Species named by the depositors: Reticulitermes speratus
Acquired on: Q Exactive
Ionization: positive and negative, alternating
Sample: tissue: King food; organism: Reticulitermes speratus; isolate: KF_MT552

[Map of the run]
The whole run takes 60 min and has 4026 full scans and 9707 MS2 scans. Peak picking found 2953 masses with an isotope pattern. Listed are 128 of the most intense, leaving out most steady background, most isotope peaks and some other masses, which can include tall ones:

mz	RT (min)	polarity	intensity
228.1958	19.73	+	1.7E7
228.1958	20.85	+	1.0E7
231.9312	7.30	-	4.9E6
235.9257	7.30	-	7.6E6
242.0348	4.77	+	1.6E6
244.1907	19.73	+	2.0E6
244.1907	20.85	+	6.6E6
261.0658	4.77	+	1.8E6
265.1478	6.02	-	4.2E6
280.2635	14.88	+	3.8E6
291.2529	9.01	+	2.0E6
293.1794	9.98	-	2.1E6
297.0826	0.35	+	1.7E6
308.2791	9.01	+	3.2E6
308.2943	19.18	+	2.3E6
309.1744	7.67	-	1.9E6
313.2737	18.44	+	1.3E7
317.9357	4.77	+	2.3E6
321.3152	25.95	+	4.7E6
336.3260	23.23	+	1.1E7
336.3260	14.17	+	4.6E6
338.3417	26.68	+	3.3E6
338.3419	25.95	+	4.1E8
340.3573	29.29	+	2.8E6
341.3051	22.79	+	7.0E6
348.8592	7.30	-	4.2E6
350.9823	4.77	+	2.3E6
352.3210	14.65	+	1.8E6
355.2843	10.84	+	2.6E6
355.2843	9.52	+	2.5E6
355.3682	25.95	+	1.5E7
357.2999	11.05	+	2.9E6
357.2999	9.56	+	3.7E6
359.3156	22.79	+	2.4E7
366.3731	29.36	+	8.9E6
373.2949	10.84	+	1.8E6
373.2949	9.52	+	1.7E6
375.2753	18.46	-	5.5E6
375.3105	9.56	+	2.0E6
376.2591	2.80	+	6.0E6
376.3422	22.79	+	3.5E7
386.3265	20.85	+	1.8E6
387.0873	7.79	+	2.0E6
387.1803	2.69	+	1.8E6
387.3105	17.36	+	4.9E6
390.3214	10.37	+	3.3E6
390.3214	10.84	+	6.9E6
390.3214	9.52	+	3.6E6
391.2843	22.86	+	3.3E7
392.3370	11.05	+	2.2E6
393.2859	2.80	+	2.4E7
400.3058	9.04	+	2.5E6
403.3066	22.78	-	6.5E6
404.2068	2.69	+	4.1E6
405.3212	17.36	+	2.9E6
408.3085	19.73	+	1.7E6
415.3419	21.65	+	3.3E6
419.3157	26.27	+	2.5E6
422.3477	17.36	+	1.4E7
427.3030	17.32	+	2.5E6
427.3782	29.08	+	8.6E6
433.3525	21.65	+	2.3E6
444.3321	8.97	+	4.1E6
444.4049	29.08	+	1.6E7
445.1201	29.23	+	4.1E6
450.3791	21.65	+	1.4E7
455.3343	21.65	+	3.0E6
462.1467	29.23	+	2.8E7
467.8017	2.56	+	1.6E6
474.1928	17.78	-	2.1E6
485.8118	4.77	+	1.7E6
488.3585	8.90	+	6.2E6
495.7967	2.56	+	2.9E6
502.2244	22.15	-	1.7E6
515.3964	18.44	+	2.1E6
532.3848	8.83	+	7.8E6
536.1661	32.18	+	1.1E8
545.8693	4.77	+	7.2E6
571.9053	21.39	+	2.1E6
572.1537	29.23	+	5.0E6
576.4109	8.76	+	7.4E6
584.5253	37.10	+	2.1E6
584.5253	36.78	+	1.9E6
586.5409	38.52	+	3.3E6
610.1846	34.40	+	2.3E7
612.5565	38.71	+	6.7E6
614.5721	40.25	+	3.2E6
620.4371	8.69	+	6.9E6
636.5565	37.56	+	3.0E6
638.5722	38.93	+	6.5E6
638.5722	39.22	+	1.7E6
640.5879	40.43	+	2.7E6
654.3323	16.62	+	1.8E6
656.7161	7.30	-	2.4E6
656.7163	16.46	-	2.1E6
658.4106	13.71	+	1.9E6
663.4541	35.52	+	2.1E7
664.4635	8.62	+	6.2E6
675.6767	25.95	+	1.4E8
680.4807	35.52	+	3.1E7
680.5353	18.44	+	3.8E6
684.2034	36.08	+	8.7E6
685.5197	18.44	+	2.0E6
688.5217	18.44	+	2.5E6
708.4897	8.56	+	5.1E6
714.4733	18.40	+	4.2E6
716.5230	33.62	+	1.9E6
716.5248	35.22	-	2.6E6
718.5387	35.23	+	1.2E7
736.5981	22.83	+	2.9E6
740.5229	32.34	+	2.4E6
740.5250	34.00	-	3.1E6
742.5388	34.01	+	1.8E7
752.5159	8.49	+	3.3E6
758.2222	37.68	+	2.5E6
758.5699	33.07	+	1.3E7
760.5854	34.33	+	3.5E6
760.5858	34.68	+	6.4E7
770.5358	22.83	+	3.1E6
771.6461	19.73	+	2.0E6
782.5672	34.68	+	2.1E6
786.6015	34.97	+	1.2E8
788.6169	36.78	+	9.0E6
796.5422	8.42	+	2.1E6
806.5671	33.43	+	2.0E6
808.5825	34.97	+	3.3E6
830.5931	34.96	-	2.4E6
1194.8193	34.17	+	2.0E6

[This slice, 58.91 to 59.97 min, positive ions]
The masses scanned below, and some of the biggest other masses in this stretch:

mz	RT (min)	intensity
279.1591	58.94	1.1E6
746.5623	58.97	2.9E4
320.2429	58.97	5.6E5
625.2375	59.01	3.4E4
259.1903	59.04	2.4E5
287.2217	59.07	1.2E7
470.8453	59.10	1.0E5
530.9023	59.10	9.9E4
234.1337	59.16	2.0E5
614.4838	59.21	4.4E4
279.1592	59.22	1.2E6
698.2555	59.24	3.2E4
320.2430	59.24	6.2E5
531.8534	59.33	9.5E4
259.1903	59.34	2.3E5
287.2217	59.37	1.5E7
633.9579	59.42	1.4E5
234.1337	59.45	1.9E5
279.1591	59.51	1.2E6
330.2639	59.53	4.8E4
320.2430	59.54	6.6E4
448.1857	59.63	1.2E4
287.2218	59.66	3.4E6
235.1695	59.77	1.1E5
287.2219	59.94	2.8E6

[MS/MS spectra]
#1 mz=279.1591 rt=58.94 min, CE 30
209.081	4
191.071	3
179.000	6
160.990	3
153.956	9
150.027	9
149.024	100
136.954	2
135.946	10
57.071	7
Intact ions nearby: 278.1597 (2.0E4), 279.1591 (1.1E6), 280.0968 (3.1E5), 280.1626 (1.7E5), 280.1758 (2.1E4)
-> Ion C16H23O4+, likely [M+H]+ of C16H22O4; structure open. Estimated probability 1.00. Likely class: Benzene and substituted derivatives.
Peaks:
- 57.071 C4H9+
- 149.024 C8H5O3+ loss of C8H18O

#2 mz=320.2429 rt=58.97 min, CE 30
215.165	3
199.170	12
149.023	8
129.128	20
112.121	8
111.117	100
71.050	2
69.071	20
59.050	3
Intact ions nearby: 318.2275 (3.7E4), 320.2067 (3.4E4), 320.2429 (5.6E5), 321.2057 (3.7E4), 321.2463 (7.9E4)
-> Ion C16H34NO5+, likely [M+NH4]+ of C16H30O5; structure open. Estimated probability 0.96.
Peaks:
- 69.071 C5H9+
- 111.117 C8H15+
- 129.128 C8H17O+ loss of C8H17NO4
- 199.170 C12H23O2+ loss of C4H11NO3

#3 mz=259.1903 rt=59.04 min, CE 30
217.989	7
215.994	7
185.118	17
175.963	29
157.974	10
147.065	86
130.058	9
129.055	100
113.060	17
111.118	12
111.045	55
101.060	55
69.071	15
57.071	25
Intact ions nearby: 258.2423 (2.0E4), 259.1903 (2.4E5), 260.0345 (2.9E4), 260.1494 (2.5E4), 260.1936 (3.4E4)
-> Ion C14H27O4+, likely [M+H]+ of C14H26O4; structure open. Estimated probability 1.00. Likely class: Fatty Acyls.
Candidates for C14H26O4 [M+H]+, with the chance of each:
- Diisobutyl adipate, CC(C)COC(=O)CCCCC(=O)OCC(C)C 49%
- dibutyladipate, CCCCOC(=O)CCCCC(=O)OCCCC 13%
- none of these 38%
Peaks:
- 57.071 C4H9+
- 69.071 C5H9+ loss of C9H18O4
- 101.060 C5H9O2+ loss of C9H18O2
- 111.045 C6H7O2+
- 111.118 C8H15+ loss of C6H12O4
- 113.060 C6H9O2+ loss of C8H18O2
- 129.055 C6H9O3+ loss of C8H18O
- 147.065 C6H11O4+ loss of C8H16
- 185.118 C10H17O3+ loss of C4H10O

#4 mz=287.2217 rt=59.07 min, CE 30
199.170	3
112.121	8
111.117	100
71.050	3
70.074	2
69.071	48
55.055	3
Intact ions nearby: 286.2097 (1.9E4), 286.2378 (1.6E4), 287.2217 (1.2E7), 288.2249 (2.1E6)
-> 2,2,4-Trimethyl-1,3-pentadienol diisobutyrate, C16H30O4, [M+H]+, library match (level 2). SMILES CC(C)C(=O)OCC(C)(C)C(OC(=O)C(C)C)C(C)C. Class: Organic acids and derivatives > Carboxylic acids and derivatives.
Peaks:
- 55.055 C4H7+
- 69.071 C5H9+
- 71.050 C4H7O+ (piece *C(=O)C(C)C)
- 111.117 C8H15+ loss of C8H16O4

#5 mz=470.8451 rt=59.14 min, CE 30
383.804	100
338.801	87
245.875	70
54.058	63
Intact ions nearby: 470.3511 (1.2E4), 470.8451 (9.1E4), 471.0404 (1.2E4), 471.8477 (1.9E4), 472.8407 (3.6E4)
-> Reads as inorganic or metal-containing ion. Estimated probability 0.65.

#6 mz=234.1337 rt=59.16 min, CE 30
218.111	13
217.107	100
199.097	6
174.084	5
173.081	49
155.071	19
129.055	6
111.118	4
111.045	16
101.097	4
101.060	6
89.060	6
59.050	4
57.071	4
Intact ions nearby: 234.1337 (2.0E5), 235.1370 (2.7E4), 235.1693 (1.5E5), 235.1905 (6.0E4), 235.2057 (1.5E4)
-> Ion formula C10H20NO5+; adduct and structure open. Estimated probability 1.00.
Peaks:
- 57.071 C4H9+ loss of C6H11NO5
- 59.050 C3H7O+ loss of C7H13NO4
- 89.060 C4H9O2+ loss of C6H11NO3
- 101.060 C5H9O2+ loss of C5H11NO3
- 101.097 C6H13O+ loss of C4H7NO4
- 111.045 C6H7O2+
- 111.118 C8H15+ loss of C2H5NO5
- 129.055 C6H9O3+ loss of C4H11NO2
- 155.071 C8H11O3+
- 173.081 C8H13O4+ loss of C2H7NO
- 199.097 C10H15O4+ loss of H2O + NH3
- 217.107 C10H17O5+ loss of NH3

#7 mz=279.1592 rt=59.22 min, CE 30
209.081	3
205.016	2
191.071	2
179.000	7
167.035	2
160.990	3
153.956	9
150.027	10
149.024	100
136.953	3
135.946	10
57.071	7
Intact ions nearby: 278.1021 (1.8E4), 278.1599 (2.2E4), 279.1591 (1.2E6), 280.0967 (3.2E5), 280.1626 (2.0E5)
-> Ion C16H23O4+, likely [M+H]+ of C16H22O4; structure open. Estimated probability 1.00. Likely class: Benzene and substituted derivatives.
Peaks:
- 57.071 C4H9+
- 149.024 C8H5O3+ loss of C8H18O

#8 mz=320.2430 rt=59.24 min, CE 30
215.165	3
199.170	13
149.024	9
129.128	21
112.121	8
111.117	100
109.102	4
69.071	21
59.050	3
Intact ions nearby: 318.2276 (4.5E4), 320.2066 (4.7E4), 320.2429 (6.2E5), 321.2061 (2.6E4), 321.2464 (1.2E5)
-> Ion formula C16H34NO5+; adduct and structure open. Estimated probability 0.99.
Peaks:
- 69.071 C5H9+
- 111.117 C8H15+
- 129.128 C8H17O+ loss of C8H17NO4
- 199.170 C12H23O2+ loss of C4H11NO3

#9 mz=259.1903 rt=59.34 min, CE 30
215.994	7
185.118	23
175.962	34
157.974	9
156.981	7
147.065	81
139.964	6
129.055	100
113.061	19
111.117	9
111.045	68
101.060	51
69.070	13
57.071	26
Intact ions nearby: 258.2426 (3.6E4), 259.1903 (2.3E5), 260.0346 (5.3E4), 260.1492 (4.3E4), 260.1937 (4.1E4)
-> Ion C14H27O4+, likely [M+H]+ of C14H26O4; structure open. Estimated probability 0.99. Likely class: Fatty Acyls.
Candidates for C14H26O4 [M+H]+, with the chance of each:
- Diisobutyl adipate, CC(C)COC(=O)CCCCC(=O)OCC(C)C 49%
- dibutyladipate, CCCCOC(=O)CCCCC(=O)OCCCC 13%
- none of these 38%
Peaks:
- 57.071 C4H9+
- 69.070 C5H9+ loss of C9H18O4
- 101.060 C5H9O2+ loss of C9H18O2
- 111.045 C6H7O2+
- 111.117 C8H15+ loss of C6H12O4
- 113.061 C6H9O2+ loss of C8H18O2
- 129.055 C6H9O3+ loss of C8H18O
- 147.065 C6H11O4+ loss of C8H16
- 185.118 C10H17O3+ loss of C4H10O

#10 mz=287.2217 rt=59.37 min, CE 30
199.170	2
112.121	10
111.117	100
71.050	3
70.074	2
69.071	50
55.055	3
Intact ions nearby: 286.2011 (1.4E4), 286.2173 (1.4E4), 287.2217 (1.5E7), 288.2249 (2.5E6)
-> 2,2,4-Trimethyl-1,3-pentadienol diisobutyrate, CC(C)C(=O)OCC(C)(C)C(OC(=O)C(C)C)C(C)C; C16H30O4, [M+H]+. No standard was run. Estimated probability 0.93. Likely class: Carboxylic acids and derivatives.
Candidates for C16H30O4 [M+H]+, with the chance of each:
- 2,2,4-Trimethyl-1,3-pentadienol diisobutyrate, CC(C)C(=O)OCC(C)(C)C(OC(=O)C(C)C)C(C)C 93%
- none of these 7%
Peaks:
- 69.071 C5H9+
- 111.117 C8H15+ loss of C8H16O4

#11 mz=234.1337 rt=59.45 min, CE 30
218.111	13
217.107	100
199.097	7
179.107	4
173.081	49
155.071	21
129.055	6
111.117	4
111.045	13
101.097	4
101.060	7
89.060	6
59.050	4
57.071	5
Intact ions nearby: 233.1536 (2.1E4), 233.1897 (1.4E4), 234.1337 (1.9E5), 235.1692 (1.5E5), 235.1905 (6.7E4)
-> Ion formula C10H20NO5+; adduct and structure open. Estimated probability 1.00.
Peaks:
- 57.071 C4H9+ loss of C6H11NO5
- 89.060 C4H9O2+ loss of C6H11NO3
- 101.060 C5H9O2+ loss of C5H11NO3
- 101.097 C6H13O+ loss of C4H7NO4
- 111.045 C6H7O2+
- 129.055 C6H9O3+ loss of C4H11NO2
- 155.071 C8H11O3+
- 173.081 C8H13O4+ loss of C2H7NO
- 199.097 C10H15O4+ loss of H2O + NH3
- 217.107 C10H17O5+ loss of NH3

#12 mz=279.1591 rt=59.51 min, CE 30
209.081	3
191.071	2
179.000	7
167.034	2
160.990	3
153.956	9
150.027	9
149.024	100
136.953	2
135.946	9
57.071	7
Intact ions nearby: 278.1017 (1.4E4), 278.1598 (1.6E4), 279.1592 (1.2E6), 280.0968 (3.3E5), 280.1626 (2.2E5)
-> Ion C16H23O4+, likely [M+H]+ of C16H22O4; structure open. Estimated probability 1.00. Likely class: Benzene and substituted derivatives.
Peaks:
- 57.071 C4H9+
- 149.024 C8H5O3+ loss of C8H18O

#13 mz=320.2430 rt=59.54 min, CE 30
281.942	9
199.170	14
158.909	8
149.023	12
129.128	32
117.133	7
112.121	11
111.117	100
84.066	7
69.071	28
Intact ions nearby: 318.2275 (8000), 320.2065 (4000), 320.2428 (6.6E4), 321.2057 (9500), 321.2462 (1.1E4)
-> Ion C16H34NO5+, likely [M+NH4]+ of C16H30O5; structure open. Estimated probability 0.94.
Peaks:
- 69.071 C5H9+
- 111.117 C8H15+
- 129.128 C8H17O+ loss of C8H17NO4
- 199.170 C12H23O2+ loss of C4H11NO3

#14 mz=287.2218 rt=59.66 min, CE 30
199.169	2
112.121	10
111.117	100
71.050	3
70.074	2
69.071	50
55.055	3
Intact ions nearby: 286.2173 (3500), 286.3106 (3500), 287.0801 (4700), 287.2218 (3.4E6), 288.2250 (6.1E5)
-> 2,2,4-Trimethyl-1,3-pentadienol diisobutyrate, CC(C)C(=O)OCC(C)(C)C(OC(=O)C(C)C)C(C)C; C16H30O4, [M+H]+. No standard was run. Estimated probability 0.93. Likely class: Carboxylic acids and derivatives.
Candidates for C16H30O4 [M+H]+, with the chance of each:
- 2,2,4-Trimethyl-1,3-pentadienol diisobutyrate, CC(C)C(=O)OCC(C)(C)C(OC(=O)C(C)C)C(C)C 93%
- none of these 7%
Peaks:
- 69.071 C5H9+
- 111.117 C8H15+ loss of C8H16O4

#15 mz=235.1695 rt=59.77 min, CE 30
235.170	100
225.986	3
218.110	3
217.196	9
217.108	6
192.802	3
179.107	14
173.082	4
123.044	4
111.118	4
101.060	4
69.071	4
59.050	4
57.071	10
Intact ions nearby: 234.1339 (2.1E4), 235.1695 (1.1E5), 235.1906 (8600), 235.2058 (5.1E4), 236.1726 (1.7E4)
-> Ion formula C15H23O2+; adduct and structure open. Estimated probability 0.96.
Peaks:
- 57.071 C4H9+ loss of C11H14O2
- 59.050 C3H7O+ loss of C12H16O
- 69.071 C5H9+ loss of C10H14O2
- 101.060 C5H9O2+ loss of C10H14
- 111.118 C8H15+ loss of C7H8O2
- 123.044 C7H7O2+ loss of C8H16
- 179.107 C11H15O2+ loss of C4H8
- 235.170 C15H23O2+ precursor

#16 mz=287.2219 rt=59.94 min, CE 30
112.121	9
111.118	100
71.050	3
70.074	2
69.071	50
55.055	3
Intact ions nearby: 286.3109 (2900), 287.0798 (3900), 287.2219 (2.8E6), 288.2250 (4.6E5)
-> 2,2,4-Trimethyl-1,3-pentadienol diisobutyrate, CC(C)C(=O)OCC(C)(C)C(OC(=O)C(C)C)C(C)C; C16H30O4, [M+H]+. No standard was run. Estimated probability 0.93. Likely class: Carboxylic acids and derivatives.
Candidates for C16H30O4 [M+H]+, with the chance of each:
- 2,2,4-Trimethyl-1,3-pentadienol diisobutyrate, CC(C)C(=O)OCC(C)(C)C(OC(=O)C(C)C)C(C)C 93%
- none of these 7%
Peaks:
- 69.071 C5H9+
- 111.118 C8H15+ loss of C8H16O4

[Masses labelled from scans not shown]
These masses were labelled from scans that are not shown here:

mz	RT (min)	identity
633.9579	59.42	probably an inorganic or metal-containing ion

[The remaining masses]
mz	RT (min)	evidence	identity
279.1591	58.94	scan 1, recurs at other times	probably C16H22O4 [M+H]+ (perhaps background, or a peak's tail)
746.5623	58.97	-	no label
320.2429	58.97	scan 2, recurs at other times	probably C16H30O5 [M+NH4]+ (perhaps background, or a peak's tail)
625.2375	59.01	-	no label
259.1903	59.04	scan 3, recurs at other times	probably C14H26O4 [M+H]+ (perhaps background, or a peak's tail)
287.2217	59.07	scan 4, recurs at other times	putatively 2,2,4-Trimethyl-1,3-pentadienol diisobutyrate, C16H30O4 [M+H]+, usually a lab contaminant (perhaps background, or a peak's tail)
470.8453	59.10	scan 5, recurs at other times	probably an inorganic or metal-containing ion (perhaps background, or a peak's tail)
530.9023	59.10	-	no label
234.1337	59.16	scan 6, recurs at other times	C10H20NO5+ (perhaps background, or a peak's tail)
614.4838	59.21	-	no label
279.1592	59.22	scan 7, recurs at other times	probably C16H22O4 [M+H]+ (perhaps background, or a peak's tail)
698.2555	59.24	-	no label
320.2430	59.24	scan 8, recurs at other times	C16H34NO5+ (perhaps background, or a peak's tail)
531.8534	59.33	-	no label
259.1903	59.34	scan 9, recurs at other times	probably C14H26O4 [M+H]+ (perhaps background, or a peak's tail)
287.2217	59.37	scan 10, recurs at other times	2,2,4-Trimethyl-1,3-pentadienol diisobutyrate, C16H30O4 [M+H]+, usually a lab contaminant (perhaps background, or a peak's tail)
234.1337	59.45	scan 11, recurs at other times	C10H20NO5+ (perhaps background, or a peak's tail)
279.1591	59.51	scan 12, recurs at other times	probably C16H22O4 [M+H]+ (perhaps background, or a peak's tail)
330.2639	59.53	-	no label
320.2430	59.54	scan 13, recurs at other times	probably C16H30O5 [M+NH4]+ (perhaps background, or a peak's tail)
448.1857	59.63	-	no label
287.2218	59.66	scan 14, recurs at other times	2,2,4-Trimethyl-1,3-pentadienol diisobutyrate, C16H30O4 [M+H]+, usually a lab contaminant (perhaps background, or a peak's tail)
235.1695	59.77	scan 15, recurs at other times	C15H23O2+ (perhaps background, or a peak's tail)
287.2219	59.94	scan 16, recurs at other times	2,2,4-Trimethyl-1,3-pentadienol diisobutyrate, C16H30O4 [M+H]+, usually a lab contaminant (perhaps background, or a peak's tail)